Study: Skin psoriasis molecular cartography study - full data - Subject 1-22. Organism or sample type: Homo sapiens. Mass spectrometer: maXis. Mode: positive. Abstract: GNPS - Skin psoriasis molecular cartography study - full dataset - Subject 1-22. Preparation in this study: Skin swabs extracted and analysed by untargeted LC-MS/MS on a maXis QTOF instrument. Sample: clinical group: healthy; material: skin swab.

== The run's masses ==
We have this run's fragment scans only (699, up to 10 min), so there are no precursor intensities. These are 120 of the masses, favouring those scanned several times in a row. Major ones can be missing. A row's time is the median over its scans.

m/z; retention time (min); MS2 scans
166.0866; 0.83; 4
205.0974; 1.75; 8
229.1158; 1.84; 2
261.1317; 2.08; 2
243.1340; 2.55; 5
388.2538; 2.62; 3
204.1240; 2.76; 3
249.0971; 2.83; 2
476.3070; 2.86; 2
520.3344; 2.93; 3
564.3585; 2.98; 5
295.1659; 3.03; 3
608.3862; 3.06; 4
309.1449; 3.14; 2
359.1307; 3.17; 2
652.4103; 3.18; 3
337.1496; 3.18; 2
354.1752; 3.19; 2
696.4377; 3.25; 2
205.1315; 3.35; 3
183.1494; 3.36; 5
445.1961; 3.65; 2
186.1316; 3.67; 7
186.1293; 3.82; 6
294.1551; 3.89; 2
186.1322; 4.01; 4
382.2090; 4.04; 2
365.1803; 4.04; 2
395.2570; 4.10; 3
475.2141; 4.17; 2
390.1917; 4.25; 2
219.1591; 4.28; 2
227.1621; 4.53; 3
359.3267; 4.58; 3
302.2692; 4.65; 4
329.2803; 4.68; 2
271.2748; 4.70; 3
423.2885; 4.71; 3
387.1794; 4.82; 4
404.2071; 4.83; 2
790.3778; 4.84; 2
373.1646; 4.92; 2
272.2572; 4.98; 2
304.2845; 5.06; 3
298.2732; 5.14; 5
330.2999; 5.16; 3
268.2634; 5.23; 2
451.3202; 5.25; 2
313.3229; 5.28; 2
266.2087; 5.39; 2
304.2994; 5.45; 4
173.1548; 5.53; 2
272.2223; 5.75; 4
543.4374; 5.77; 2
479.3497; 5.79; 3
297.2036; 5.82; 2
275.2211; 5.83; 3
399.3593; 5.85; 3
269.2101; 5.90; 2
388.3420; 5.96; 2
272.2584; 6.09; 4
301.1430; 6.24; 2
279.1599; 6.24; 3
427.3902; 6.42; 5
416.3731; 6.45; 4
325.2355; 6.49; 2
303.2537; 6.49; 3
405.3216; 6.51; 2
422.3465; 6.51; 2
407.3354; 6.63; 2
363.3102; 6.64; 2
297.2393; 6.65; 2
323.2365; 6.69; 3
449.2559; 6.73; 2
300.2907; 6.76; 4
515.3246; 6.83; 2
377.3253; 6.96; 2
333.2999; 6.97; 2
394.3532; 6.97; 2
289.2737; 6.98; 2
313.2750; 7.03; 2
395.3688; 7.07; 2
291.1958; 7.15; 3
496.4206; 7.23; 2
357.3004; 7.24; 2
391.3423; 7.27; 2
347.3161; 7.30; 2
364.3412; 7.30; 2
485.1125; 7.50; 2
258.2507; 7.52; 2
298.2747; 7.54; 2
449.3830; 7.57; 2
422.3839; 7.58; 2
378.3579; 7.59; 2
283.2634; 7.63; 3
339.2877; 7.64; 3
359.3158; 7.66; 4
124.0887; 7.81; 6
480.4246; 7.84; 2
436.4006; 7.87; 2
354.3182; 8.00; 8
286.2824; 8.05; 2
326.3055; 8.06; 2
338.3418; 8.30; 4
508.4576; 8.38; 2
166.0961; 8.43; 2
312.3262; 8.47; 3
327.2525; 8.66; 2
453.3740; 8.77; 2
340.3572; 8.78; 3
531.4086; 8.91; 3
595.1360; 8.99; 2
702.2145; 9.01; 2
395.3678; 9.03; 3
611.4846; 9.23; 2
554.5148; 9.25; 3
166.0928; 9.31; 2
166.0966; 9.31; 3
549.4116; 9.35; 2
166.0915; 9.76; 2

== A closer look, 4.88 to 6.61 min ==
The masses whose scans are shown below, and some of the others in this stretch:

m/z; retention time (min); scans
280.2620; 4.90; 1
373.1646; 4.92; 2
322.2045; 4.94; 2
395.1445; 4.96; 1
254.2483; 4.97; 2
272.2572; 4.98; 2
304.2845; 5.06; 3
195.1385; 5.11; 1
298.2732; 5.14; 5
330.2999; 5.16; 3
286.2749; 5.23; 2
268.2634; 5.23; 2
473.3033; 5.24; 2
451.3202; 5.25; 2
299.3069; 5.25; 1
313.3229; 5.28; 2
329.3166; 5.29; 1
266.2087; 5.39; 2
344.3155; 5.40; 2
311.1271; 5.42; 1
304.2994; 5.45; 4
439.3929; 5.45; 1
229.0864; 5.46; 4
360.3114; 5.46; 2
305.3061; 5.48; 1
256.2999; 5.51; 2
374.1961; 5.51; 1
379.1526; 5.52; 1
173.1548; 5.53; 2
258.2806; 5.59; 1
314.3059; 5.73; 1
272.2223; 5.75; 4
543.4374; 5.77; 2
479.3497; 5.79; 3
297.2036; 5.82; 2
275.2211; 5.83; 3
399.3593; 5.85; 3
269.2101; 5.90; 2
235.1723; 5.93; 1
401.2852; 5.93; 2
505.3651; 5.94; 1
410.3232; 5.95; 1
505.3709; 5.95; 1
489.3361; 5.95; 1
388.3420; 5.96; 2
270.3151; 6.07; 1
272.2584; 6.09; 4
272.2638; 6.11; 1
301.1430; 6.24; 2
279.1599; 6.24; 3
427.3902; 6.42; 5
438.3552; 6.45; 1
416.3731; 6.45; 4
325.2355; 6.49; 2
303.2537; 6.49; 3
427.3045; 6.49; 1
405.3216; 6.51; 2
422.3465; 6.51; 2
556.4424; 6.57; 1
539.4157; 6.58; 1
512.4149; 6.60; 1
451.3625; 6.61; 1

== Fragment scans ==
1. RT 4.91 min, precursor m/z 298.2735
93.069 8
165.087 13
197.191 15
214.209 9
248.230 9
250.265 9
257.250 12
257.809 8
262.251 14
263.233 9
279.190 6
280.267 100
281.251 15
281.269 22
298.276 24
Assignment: The ion is C18H36NO2+.

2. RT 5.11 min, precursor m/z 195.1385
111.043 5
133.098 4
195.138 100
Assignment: C12H19O2+; most likely C12H18O2 as [M+H]+. No structure assigned. A better scan would help confirm this. (p = 0.84).
Chance of each structure for C12H18O2 [M+H]+:
4-Hexylresorcinol, CCCCCCc1ccc(O)cc1O (24%)
not listed (76%)
Peak assignments:
111.043 C6H7O2+
195.138 precursor

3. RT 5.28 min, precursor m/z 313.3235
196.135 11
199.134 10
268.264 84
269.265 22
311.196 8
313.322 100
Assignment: C19H41N2O+; most likely C19H40N2O as [M+H]+. No structure assigned. A better scan would help confirm this. (p = 0.73).
Chance of each structure for C19H40N2O [M+H]+:
N-[3-(dimethylamino)propyl]tetradecanamide, CCCCCCCCCCCCCC(=O)NCCCN(C)C (34%)
N-[2-(dimethylamino)ethyl]pentadecanamide, CCCCCCCCCCCCCCC(=O)NCCN(C)C (8%)
N-[3-(dimethylamino)propyl]-2-hexyloctanamide, CCCCCCC(CCCCCC)C(=O)NCCCN(C)C (3%)
N-[2-(dimethylamino)ethyl]-N-methyltetradecanamide, CCCCCCCCCCCCCC(=O)N(C)CCN(C)C (3%)
not listed (52%)
Peak assignments:
268.264 C17H34NO+
313.322 precursor

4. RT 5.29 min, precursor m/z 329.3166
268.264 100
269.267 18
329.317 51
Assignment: C19H41N2O2+; most likely C19H40N2O2 as [M+H]+. No structure assigned. (p = 0.96).
Chance of each structure for C19H40N2O2 [M+H]+:
N,N-dimethyl-3-(tetradecanoylamino)propan-1-amine oxide, CCCCCCCCCCCCCC(=O)NCCC[N+](C)(C)[O-] (46%)
not listed (54%)
Peak assignments:
268.264 C17H34NO+
329.317 precursor

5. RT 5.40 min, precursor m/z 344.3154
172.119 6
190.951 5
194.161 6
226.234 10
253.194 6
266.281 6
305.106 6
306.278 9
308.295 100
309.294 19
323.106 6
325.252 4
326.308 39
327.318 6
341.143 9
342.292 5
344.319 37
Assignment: C20H42NO3+; most likely C20H41NO3 as [M+H]+. No structure assigned. A better scan would help confirm this. (p = 0.79).
Peak assignments:
308.295 C20H38NO+
344.319 precursor

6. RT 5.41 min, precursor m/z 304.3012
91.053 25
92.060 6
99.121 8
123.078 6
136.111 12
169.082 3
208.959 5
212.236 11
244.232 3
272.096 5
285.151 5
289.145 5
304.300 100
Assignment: C21H38N+; most likely C21H38N as [M]+. No structure assigned. A better scan would help confirm this. (p = 0.84).
Peak assignments:
91.053 C7H7+
136.111 C9H14N+
212.236 C14H30N+
304.300 precursor

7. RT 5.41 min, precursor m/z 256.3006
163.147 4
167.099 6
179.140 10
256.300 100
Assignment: Best ion formula, uncertain: C17H38N+.

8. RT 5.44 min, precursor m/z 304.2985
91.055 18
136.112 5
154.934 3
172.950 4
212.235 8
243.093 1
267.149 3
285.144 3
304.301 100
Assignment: The ion is C21H38N+. A better scan would help confirm this. (p = 0.94).
Peak assignments:
91.055 C7H7+
136.112 C9H14N+
304.301 precursor

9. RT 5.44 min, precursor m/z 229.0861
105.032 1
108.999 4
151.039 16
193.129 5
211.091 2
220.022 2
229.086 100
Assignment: Tentatively oxybenzone, COc1ccc(C(=O)c2ccccc2)c(O)c1 or a related isomer (C14H12O3, [M+H]+). (p = 0.66).
Chance of each structure for C14H12O3 [M+H]+:
oxybenzone, COc1ccc(C(=O)c2ccccc2)c(O)c1 (49%)
(2-hydroxy-5-methoxyphenyl)-phenylmethanone, COc1ccc(O)c(C(=O)c2ccccc2)c1 (4%)
(4-hydroxy-3-methoxyphenyl)-phenylmethanone, COc1cc(C(=O)c2ccccc2)ccc1O (4%)
(2,3-dihydroxy-4-methylphenyl)-phenylmethanone, Cc1ccc(C(=O)c2ccccc2)c(O)c1O (3%)
not listed (40%)
Peak assignments:
105.032 C7H5O+
151.039 C8H7O3+
229.086 precursor

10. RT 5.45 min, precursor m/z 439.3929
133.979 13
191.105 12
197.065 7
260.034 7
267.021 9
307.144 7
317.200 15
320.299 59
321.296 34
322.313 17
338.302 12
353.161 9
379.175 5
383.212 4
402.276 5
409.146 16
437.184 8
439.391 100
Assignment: Best ion formula, uncertain: C26H51N2O3+. A better scan would help confirm this.

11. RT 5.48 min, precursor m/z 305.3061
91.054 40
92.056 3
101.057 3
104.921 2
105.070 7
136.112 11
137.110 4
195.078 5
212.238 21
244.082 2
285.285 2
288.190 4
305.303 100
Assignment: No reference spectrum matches. Formula: undetermined. Low-mass fragments fit 105.070 C8H9+, 91.054 C7H7+.

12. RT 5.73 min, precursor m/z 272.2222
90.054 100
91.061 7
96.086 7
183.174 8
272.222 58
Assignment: The ion is C15H30NO3+. A better scan would help confirm this.

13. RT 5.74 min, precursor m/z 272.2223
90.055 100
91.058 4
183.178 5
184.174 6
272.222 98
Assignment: C15H30NO3+; most likely C15H29NO3 as [M+H]+. No structure assigned. A better scan would help confirm this. (p = 0.80).
Chance of each structure for C15H29NO3 [M+H]+:
N-Dodecanoyl-N-methylglycine, CCCCCCCCCCCC(=O)N(C)CC(=O)O (26%)
2-(dodecanoylamino)propanoic acid, CCCCCCCCCCCC(=O)NC(C)C(=O)O (4%)
3-(dodecanoylamino)propanoic acid, CCCCCCCCCCCC(=O)NCCC(=O)O (3%)
not listed (67%)
Peak assignments:
90.055 C3H8NO2+
272.222 precursor

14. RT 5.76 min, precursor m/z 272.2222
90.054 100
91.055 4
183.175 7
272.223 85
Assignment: The ion is C15H30NO3+. (p = 1.00). Class: Carboxylic acids and derivatives.
Peak assignments:
90.054 C3H8NO2+
183.175 C12H23O+
272.223 precursor

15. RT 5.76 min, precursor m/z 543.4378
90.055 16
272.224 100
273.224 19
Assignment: Appears at about the same time as scan 13, and together they fit one molecule, C15H29NO3, as [M+H]+ there and [2M+H]+ here. The ion is then C30H59N2O6+.
Peak assignments:
90.055 C3H8NO2+

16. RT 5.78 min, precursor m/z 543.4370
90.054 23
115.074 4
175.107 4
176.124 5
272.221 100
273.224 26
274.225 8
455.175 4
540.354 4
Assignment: Appears at about the same time as scan 13, and the two masses fit one molecule, C15H29NO3, as [M+H]+ there and [2M+H]+ here. So this ion is probably C30H59N2O6+.
Peak assignments:
90.054 C3H8NO2+
115.074 C6H11O2+
175.107 C7H15N2O3+
272.221 C15H30NO3+

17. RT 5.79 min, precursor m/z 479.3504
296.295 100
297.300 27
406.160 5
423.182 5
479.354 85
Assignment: Tentatively CCCCCCCCCCCCCCCC(=O)NCCC[N+](C)(C)CC(O)CS(=O)(=O)[O-] or a related isomer (C24H50N2O5S, [M+H]+). (p = 0.68).
Peak assignments:
296.295 C19H38NO+
479.354 precursor

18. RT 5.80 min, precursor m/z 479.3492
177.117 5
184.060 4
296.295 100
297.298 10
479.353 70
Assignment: [M+H]+ of C24H50N2O5S; probably CCCCCCCCCCCCCCCC(=O)NCCC[N+](C)(C)CC(O)CS(=O)(=O)[O-] or a near isomer. (p = 0.76).
Peak assignments:
184.060 C8H10NO4+
296.295 C19H38NO+
479.353 precursor

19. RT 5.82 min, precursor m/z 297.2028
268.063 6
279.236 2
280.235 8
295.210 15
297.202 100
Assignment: The ion is C15H30NaO4+. This ion alone may not settle the call.

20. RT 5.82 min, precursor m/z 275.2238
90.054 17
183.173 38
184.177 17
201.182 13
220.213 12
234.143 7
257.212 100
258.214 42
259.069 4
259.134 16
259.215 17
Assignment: A weak lead: MG 12:0, C15H30O4, [M+H]+. A better scan would help confirm this. (p = 0.59).
Peak assignments:
183.173 C12H23O+
257.212 C15H29O3+

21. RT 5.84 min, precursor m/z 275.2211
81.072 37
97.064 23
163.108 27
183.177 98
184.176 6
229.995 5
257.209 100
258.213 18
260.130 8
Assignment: The ion is C15H31O4+. A better scan would help confirm this. Much of the strong signal is not assigned to this ion.

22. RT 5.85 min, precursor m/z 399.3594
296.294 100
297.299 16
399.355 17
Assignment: [M+H]+ of C23H46N2O3; probably pendecamaine, CCCCCCCCCCCCCCCC(=O)NCCC[N+](C)(C)CC(=O)[O-] or a near isomer. (p = 0.80). Class: Carboxylic acids and derivatives.
Peak assignments:
296.294 C19H38NO+
399.355 precursor

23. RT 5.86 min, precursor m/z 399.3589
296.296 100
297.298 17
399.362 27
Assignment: [M+H]+ of C23H46N2O3; probably pendecamaine, CCCCCCCCCCCCCCCC(=O)NCCC[N+](C)(C)CC(=O)[O-] or a near isomer. (p = 0.80). Class: Carboxylic acids and derivatives.
Peak assignments:
296.296 C19H38NO+
399.362 precursor

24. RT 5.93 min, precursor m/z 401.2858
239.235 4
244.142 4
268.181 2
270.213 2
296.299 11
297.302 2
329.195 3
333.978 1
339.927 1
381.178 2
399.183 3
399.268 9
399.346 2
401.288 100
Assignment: Best ion formula, uncertain: C20H42NaO6+. This ion alone may not settle the call.

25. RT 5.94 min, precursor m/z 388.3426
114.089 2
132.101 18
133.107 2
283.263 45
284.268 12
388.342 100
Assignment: [M+H]+ of C22H45NO4; probably 2-[bis(2-hydroxyethyl)amino]ethyl hexadecanoate, CCCCCCCCCCCCCCCC(=O)OCCN(CCO)CCO or a near isomer. (p = 0.71). Class: Fatty Acyls.
Peak assignments:
132.101 C6H14NO2+
283.263 C18H35O2+
388.342 precursor

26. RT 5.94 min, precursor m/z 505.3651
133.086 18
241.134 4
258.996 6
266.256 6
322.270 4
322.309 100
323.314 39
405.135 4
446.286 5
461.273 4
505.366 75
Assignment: The ion is C26H53N2O5S+. (p = 0.98).
Chance of each structure for C26H52N2O5S [M+H]+:
CCCCCCCCC=CCCCCCCCC(=O)NCCC[N+](C)(C)CC(O)CS(=O)(=O)[O-] (46%)
not listed (54%)
Peak assignments:
322.309 C21H40NO+
505.366 precursor

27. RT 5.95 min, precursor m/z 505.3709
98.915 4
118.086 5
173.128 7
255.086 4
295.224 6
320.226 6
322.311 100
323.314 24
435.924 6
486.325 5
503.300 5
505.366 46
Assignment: The ion is C26H53N2O5S+. (p = 0.98).
Chance of each structure for C26H52N2O5S [M+H]+:
CCCCCCCCC=CCCCCCCCC(=O)NCCC[N+](C)(C)CC(O)CS(=O)(=O)[O-] (46%)
not listed (54%)
Peak assignments:
118.086 C5H12NO2+
173.128 C8H17N2O2+
295.224 C13H31N2O5+
320.226 C16H34NO3S+
322.311 C21H40NO+
505.366 precursor

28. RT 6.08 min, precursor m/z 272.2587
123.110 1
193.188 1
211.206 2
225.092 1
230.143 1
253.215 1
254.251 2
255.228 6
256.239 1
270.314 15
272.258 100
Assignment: The ion is C16H34NO2+. A better scan would help confirm this.

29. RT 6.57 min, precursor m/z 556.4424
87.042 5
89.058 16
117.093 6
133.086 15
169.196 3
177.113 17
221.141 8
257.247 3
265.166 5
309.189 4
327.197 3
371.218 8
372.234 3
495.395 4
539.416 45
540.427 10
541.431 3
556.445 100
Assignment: Tentatively Octaethylene glycol monododecyl ether, CCCCCCCCCCCCOCCOCCOCCOCCOCCOCCOCCOCCO or a related isomer (C28H58O9, [M+NH4]+). (p = 0.60).
Peak assignments:
89.058 C4H9O2+
133.086 C6H13O3+
169.196 C12H25+
177.113 C8H17O4+
221.141 C13H19NO2+•
257.247 C16H33O2+
539.416 C28H59O9+
556.445 precursor

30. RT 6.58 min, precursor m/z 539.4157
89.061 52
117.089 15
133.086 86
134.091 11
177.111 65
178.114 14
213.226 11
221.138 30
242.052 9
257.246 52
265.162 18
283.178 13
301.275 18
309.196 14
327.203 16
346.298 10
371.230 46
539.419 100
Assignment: Elutes with scan 29, and the two masses fit one molecule, C28H58O9, as [M+NH4]+ there and [M+H]+ here. The ion is then C28H59O9+.
Chance of each structure for C28H58O9 [M+H]+:
Octaethylene glycol monododecyl ether, CCCCCCCCCCCCOCCOCCOCCOCCOCCOCCOCCOCCO (50%)
not listed (50%)
Peak assignments:
89.061 C4H9O2+
133.086 C6H13O3+
177.111 C8H17O4+
221.138 C10H21O5+
257.246 C16H33O2+
301.275 C18H37O3+
327.203 C14H31O8+
539.419 precursor

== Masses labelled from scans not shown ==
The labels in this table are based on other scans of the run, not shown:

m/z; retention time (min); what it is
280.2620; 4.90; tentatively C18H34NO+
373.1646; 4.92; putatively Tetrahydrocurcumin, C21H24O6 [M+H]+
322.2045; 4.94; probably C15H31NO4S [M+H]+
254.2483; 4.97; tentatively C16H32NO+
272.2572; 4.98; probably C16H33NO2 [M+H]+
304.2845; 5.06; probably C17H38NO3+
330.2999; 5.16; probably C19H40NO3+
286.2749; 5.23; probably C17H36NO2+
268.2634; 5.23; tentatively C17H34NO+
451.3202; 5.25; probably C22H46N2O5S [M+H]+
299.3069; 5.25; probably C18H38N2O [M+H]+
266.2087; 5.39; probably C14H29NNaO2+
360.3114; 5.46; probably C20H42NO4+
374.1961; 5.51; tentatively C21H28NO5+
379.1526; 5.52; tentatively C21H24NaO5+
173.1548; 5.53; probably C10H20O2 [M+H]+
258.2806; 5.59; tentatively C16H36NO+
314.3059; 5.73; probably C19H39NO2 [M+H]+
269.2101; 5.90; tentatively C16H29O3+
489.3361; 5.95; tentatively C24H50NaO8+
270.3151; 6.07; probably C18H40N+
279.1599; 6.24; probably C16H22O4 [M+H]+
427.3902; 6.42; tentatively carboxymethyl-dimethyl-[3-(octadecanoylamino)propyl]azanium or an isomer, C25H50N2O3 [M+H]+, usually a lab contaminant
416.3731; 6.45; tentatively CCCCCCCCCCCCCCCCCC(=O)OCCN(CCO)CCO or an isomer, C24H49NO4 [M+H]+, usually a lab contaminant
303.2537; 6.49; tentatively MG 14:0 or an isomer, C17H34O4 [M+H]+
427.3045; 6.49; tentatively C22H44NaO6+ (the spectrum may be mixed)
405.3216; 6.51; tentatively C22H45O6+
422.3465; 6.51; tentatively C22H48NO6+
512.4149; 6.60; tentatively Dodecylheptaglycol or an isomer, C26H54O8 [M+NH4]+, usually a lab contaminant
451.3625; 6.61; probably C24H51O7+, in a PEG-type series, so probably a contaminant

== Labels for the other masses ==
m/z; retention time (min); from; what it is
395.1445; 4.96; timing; probably [M+Na]+ of the molecule that gives 373.1646 (putatively Tetrahydrocurcumin)
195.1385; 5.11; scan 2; probably C12H18O2 [M+H]+
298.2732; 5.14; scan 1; probably C18H36NO2+
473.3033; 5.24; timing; probably [M+Na]+ of the molecule that gives 451.3202 (C22H46N2O5S)
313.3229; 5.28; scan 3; probably C19H40N2O [M+H]+
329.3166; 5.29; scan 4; probably C19H40N2O2 [M+H]+
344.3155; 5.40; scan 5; probably C20H41NO3 [M+H]+
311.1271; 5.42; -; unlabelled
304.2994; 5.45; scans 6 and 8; probably C21H38N [M]+
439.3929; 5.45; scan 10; tentatively C26H51N2O3+
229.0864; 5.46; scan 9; tentatively oxybenzone or an isomer, C14H12O3 [M+H]+
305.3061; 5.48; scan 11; unlabelled
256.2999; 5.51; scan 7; tentatively C17H38N+
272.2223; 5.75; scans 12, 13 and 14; probably C15H29NO3 [M+H]+
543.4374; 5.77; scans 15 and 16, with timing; probably [2M+H]+ of the molecule that gives 272.2223 (C15H29NO3)
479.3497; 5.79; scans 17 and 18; likely CCCCCCCCCCCCCCCC(=O)NCCC[N+](C)(C)CC(O)CS(=O)(=O)[O-] or an isomer, C24H50N2O5S [M+H]+, usually a lab contaminant
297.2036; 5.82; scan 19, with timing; probably [M+Na]+ of the molecule that gives 275.2211 (tentatively MG 12:0)
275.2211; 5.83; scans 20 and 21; tentatively MG 12:0, C15H30O4 [M+H]+
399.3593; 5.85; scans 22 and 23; likely pendecamaine or an isomer, C23H46N2O3 [M+H]+, usually a lab contaminant
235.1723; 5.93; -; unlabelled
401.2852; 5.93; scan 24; tentatively C20H42NaO6+
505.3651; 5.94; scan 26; C26H53N2O5S+
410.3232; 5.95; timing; probably [M+Na]+ of the molecule that gives 388.3420 (C22H45NO4), usually a lab contaminant
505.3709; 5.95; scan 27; C26H53N2O5S+
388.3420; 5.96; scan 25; likely 2-[bis(2-hydroxyethyl)amino]ethyl hexadecanoate or an isomer, C22H45NO4 [M+H]+, usually a lab contaminant
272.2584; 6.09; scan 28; probably C16H34NO2+
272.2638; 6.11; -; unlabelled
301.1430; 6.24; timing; probably [M+Na]+ of the molecule that gives 279.1599 (C16H22O4)
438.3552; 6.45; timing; probably [M+Na]+ of the molecule that gives 416.3731 (tentatively CCCCCCCCCCCCCCCCCC(=O)OCCN(CCO)CCO or an isomer), usually a lab contaminant
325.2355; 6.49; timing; probably [M+Na]+ of the molecule that gives 303.2537 (tentatively MG 14:0 or an isomer)
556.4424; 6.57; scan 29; tentatively Octaethylene glycol monododecyl ether or an isomer, C28H58O9 [M+NH4]+, usually a lab contaminant
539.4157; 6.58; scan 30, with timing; probably [M+H]+ of the molecule that gives 556.4424 (tentatively Octaethylene glycol monododecyl ether or an isomer), usually a lab contaminant

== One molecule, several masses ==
- At 4.92 min, 2 masses probably come from one molecule, putatively Tetrahydrocurcumin (C21H24O6): 373.1646 [M+H]+ and 395.1445 [M+Na]+.
- At 5.25 min, 2 masses probably come from one molecule, C22H46N2O5S: 451.3202 [M+H]+ and 473.3033 [M+Na]+.
- At 5.75 min, 2 masses probably come from one molecule, C15H29NO3: 272.2223 [M+H]+ and 543.4374 [2M+H]+.
- At 5.83 min, 2 masses probably come from one molecule, tentatively MG 12:0 (C15H30O4): 275.2211 [M+H]+ and 297.2036 [M+Na]+.
- At 5.96 min, 2 masses probably come from one molecule, likely 2-[bis(2-hydroxyethyl)amino]ethyl hexadecanoate or an isomer (C22H45NO4), usually a lab contaminant: 388.3420 [M+H]+ and 410.3232 [M+Na]+.
- At 6.24 min, 2 masses probably come from one molecule, C16H22O4: 279.1599 [M+H]+ and 301.1430 [M+Na]+.
- At 6.45 min, 2 masses probably come from one molecule, tentatively CCCCCCCCCCCCCCCCCC(=O)OCCN(CCO)CCO or an isomer (C24H49NO4), usually a lab contaminant: 416.3731 [M+H]+ and 438.3552 [M+Na]+.
- At 6.49 min, 2 masses probably come from one molecule, tentatively MG 14:0 or an isomer (C17H34O4): 303.2537 [M+H]+ and 325.2355 [M+Na]+.
- At 6.57 min, 2 masses probably come from one molecule, tentatively Octaethylene glycol monododecyl ether or an isomer (C28H58O9), usually a lab contaminant: 556.4424 [M+NH4]+ and 539.4157 [M+H]+.